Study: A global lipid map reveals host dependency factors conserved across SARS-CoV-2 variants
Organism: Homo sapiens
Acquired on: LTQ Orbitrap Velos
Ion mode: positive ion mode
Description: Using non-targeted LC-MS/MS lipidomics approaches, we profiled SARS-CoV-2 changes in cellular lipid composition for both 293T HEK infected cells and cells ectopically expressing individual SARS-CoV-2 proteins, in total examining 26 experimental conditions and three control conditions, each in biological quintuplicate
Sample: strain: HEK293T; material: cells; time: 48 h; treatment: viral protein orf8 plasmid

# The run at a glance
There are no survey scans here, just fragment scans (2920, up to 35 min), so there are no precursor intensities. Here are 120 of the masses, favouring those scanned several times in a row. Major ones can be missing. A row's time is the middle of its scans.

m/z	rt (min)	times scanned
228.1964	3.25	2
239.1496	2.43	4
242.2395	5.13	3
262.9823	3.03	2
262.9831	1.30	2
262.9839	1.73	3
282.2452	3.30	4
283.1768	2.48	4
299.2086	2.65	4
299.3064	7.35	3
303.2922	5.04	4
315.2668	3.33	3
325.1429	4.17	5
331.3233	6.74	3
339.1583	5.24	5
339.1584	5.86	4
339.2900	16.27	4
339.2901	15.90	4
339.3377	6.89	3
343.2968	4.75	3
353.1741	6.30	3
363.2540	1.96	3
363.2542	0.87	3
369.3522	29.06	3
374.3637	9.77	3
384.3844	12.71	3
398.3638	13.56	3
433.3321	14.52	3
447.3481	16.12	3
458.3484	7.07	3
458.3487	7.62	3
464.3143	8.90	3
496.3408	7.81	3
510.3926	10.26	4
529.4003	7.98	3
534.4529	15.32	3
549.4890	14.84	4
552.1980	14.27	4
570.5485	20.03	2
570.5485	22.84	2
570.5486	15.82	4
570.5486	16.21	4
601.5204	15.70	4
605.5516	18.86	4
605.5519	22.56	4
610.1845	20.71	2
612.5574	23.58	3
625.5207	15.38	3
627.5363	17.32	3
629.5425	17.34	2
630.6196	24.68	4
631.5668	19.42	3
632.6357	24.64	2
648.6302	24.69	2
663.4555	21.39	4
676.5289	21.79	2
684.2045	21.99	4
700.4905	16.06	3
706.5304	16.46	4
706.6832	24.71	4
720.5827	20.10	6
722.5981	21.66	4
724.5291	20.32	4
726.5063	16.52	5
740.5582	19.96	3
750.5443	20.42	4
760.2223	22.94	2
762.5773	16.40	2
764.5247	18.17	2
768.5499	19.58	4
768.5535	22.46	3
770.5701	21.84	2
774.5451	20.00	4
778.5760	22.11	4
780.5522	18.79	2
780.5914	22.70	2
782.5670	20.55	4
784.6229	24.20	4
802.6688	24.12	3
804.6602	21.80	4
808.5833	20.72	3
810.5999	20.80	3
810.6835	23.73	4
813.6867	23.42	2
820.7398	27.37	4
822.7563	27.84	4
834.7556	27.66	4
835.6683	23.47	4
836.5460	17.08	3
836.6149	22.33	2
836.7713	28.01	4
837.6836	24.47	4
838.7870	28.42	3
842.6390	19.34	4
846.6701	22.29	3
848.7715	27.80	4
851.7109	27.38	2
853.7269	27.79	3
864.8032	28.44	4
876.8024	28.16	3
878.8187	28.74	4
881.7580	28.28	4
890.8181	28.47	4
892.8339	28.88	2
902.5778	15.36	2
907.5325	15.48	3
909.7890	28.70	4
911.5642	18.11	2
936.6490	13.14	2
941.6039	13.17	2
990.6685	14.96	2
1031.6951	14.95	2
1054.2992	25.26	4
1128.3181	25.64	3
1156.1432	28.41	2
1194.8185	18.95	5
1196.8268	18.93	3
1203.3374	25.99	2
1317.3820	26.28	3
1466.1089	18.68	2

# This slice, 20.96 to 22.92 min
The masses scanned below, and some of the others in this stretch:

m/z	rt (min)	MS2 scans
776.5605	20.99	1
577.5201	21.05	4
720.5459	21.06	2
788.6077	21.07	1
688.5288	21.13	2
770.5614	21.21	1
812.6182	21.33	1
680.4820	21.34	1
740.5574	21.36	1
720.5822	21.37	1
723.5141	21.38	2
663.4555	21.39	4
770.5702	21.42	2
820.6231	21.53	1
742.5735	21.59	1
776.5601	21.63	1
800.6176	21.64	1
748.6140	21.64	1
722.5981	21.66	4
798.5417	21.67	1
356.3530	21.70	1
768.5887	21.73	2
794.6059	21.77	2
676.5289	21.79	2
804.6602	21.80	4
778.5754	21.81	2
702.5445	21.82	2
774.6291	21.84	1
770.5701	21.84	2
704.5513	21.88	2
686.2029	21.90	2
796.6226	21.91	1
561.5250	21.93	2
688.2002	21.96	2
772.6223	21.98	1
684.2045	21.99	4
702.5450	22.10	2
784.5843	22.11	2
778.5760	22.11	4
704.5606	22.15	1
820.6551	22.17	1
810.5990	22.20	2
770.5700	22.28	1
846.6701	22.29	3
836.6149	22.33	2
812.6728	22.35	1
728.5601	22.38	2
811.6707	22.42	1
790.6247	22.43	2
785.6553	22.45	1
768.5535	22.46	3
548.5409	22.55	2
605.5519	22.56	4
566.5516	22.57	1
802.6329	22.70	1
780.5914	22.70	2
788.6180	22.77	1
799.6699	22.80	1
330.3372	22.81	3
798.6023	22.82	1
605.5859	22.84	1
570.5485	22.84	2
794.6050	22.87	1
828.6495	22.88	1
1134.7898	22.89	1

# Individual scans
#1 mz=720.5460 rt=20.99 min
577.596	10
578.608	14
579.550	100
Ion formula probably C39H77NO8P+. What was isolated is the M+2 isotope of that ion.

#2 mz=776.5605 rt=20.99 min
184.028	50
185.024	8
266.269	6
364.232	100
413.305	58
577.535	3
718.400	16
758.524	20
Ion formula probably C45H79NO7P+.

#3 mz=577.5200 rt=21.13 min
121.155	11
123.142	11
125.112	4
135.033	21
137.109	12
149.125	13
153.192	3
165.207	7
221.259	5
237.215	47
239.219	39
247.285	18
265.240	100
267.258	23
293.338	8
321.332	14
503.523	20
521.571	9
Composition C37H69O4+; not identified further. A better scan would help confirm this. Much of the strong signal is not assigned to this ion.

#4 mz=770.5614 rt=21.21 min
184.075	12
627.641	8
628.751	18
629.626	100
Ion formula probably C43H79NO8P+. What was isolated is the M+2 isotope of that ion.

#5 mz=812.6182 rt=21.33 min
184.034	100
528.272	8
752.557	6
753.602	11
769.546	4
Ion formula probably C46H87NO8P+. A better scan would help confirm this.

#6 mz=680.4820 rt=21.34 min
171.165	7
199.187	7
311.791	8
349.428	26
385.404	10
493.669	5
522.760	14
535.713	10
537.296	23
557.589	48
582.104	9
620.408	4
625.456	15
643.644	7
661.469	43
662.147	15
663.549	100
Ion formula probably C42H67NO4P+. This ion alone may not settle the call. Much of the strong signal is not assigned to this ion.

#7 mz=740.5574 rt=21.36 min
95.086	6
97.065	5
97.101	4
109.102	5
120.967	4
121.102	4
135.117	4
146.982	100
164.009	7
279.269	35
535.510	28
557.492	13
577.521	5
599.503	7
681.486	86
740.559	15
Mass differences fit C3H9N to 681.486. Peaks explained: 681.486 C37H71NaO7P+, 535.510 C35H67O3+, 279.269 C19H35O+, 146.982 C2H5NaO4P+. Ion C40H80NNaO7P+, likely [M+Na]+ of C40H80NO7P; structure open.

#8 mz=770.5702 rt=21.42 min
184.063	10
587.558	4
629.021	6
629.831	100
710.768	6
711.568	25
Ion formula probably C43H81NO8P+. Much of the strong signal is not assigned to this ion.

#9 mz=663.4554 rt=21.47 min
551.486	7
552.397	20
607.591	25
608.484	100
Composition C42H64O4P+; not identified further. A better scan would help confirm this.

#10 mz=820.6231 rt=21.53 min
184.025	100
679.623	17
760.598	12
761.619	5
Ion formula probably C48H87NO7P+. A better scan would help confirm this.

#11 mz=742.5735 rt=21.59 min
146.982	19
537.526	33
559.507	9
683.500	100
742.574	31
Mass differences fit C3H9N to 683.500. Assigned product ions: 683.500 C37H73NaO7P+, 537.526 C35H69O3+, 146.982 C2H5NaO4P+. Ion C40H82NNaO7P+, likely [M+Na]+ of C40H82NO7P; structure open.

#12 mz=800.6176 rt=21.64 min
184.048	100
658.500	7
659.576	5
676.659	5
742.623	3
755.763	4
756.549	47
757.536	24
Ion formula probably C45H87NO8P+. A better scan would help confirm this.

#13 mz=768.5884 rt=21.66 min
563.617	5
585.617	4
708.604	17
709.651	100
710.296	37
Ion formula probably C42H84NNaO7P+. Much of the strong signal is not assigned to this ion.

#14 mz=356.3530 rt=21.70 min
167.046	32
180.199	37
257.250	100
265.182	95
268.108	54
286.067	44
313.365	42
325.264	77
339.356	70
Composition C22H46NO2+; not identified further. Much of the strong signal is not assigned to this ion.

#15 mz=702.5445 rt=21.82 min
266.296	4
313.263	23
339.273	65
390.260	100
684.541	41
Ion formula probably C39H77NO7P+. A better scan would help confirm this.

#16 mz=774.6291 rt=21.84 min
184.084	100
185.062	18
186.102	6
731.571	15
Ion formula probably C44H87NO7P+. What was isolated is the M+2 isotope of that ion.

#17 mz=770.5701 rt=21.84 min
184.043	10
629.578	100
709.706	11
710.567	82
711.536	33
Composition C43H81NO8P+; not identified further. A better scan would help confirm this.

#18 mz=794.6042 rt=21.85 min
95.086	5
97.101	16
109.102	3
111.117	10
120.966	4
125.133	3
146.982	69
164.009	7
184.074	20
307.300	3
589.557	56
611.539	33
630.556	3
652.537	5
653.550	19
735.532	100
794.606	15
Mass differences fit C3H9N to 735.532. Fragment formulas: 735.532 C41H77NaO7P+, 589.557 C39H73O3+, 164.009 C2H8NNaO4P+, 146.982 C2H5NaO4P+, 111.117 C8H15+, 97.101 C7H13+. Tentatively the lipid PC O-36:2 (C44H86NO7P, [M+Na]+).

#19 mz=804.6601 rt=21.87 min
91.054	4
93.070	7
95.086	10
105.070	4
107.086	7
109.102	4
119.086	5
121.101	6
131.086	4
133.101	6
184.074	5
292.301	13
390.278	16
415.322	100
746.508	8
Low-mass fragments fit 133.101 C10H13+, 121.101 C9H13+, 107.086 C8H11+, 95.086 C7H11+, 93.070 C7H9+.

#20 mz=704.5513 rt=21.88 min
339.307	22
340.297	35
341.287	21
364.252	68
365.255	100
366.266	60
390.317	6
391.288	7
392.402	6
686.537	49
Ion formula probably C39H77NO7P+. What was isolated is the M+2 isotope of that ion.

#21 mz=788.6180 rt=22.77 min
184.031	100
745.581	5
Ion C44H87NO8P+, likely [M+H]+ of C44H86NO8P; structure open.

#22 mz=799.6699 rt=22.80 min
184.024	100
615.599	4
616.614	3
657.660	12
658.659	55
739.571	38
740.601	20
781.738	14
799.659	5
Ion formula probably C46H92N2O6P+.

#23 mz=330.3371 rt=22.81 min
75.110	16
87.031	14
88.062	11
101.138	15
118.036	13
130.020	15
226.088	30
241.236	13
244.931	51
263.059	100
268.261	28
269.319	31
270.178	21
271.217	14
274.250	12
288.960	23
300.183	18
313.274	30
Ion formula probably C20H44NO2+. Much of the strong signal is not assigned to this ion.

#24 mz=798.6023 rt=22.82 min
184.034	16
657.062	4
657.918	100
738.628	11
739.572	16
Ion formula probably C45H85NO8P+. Much of the strong signal is not assigned to this ion.

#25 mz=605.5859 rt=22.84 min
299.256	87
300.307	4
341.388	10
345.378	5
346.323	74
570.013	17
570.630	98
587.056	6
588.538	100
Reads as inorganic or metal-containing ion. A better scan would help confirm this.

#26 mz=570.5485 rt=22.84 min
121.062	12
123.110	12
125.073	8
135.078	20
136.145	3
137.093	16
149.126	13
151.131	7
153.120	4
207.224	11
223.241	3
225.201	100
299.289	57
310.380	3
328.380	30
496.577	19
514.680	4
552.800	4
Ion formula probably C35H72NO4+. A better scan would help confirm this. Much of the strong signal is not assigned to this ion.

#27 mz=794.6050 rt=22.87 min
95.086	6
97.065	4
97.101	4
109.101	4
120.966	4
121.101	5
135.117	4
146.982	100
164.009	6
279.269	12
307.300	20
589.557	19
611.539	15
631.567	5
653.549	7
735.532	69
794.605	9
Mass differences fit C3H9N to 735.532. Assigned product ions: 735.532 C41H77NaO7P+, 146.982 C2H5NaO4P+. Tentatively the lipid PC O-36:2 (C44H86NO7P, [M+Na]+).

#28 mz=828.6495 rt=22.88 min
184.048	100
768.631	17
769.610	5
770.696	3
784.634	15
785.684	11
Ion formula probably C47H91NO8P+. A better scan would help confirm this.

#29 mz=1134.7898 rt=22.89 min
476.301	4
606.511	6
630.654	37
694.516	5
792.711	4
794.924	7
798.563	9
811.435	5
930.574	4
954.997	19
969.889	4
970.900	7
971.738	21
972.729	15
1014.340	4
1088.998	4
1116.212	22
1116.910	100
Ion formula probably C60H112NO18+. A better scan would help confirm this.

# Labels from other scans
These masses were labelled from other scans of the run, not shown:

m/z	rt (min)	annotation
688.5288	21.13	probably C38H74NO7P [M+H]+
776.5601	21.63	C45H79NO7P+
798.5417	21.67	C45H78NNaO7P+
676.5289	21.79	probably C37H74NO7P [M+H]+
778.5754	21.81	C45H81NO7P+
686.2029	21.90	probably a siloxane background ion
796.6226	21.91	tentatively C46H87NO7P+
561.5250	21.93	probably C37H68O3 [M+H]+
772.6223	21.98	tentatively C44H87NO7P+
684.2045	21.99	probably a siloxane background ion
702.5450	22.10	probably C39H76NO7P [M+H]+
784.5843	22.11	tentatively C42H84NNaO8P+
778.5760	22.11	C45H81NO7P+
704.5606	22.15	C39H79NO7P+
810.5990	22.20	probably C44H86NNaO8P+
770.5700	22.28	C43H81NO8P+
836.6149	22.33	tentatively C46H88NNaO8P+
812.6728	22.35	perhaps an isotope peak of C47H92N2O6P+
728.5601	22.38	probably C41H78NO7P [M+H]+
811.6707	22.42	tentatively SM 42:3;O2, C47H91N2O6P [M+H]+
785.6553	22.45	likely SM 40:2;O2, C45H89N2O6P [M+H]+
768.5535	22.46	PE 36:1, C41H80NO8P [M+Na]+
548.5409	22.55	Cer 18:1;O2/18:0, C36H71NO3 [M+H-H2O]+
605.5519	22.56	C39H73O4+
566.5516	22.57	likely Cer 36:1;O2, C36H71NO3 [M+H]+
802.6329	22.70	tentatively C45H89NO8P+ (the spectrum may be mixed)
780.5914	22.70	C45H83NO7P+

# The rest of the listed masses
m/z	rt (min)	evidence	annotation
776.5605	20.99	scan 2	tentatively C45H79NO7P+
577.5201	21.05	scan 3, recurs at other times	probably C37H69O4+ (the spectrum may be mixed) (perhaps background, or a peak's tail)
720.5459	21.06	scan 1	perhaps an isotope peak of C39H77NO8P+
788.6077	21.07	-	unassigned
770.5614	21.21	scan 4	perhaps an isotope peak of C43H79NO8P+
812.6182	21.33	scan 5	tentatively C46H87NO8P+
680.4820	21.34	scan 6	tentatively C42H67NO4P+ (the spectrum may be mixed)
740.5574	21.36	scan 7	probably C40H80NO7P [M+Na]+
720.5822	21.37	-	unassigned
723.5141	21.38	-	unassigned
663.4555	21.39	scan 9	probably C42H64O4P+
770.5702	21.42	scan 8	tentatively C43H81NO8P+ (the spectrum may be mixed)
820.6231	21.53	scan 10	tentatively C48H87NO7P+
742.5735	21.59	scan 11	probably C40H82NO7P [M+Na]+
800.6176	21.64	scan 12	tentatively C45H87NO8P+
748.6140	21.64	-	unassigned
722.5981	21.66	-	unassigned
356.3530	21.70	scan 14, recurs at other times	probably C22H46NO2+ (the spectrum may be mixed) (perhaps background, or a peak's tail)
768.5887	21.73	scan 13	tentatively C42H84NNaO7P+ (the spectrum may be mixed)
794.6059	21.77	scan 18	tentatively PC O-36:2, C44H86NO7P [M+Na]+
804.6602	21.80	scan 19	unassigned
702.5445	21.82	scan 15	tentatively C39H77NO7P+
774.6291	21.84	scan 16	perhaps an isotope peak of C44H87NO7P+
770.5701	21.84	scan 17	probably C43H81NO8P+
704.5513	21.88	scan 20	perhaps an isotope peak of C39H77NO7P+
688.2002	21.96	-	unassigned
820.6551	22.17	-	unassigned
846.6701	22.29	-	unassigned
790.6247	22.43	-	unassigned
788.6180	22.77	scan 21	probably C44H86NO8P [M+H]+
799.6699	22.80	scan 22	tentatively C46H92N2O6P+
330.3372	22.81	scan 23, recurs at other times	tentatively C20H44NO2+ (the spectrum may be mixed) (perhaps background, or a peak's tail)
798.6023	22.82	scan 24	tentatively C45H85NO8P+ (the spectrum may be mixed)
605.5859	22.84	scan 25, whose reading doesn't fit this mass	unassigned
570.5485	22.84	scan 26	tentatively C35H72NO4+ (the spectrum may be mixed)
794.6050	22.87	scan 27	tentatively PC O-36:2, C44H86NO7P [M+Na]+
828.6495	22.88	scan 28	tentatively C47H91NO8P+
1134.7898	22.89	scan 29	tentatively C60H112NO18+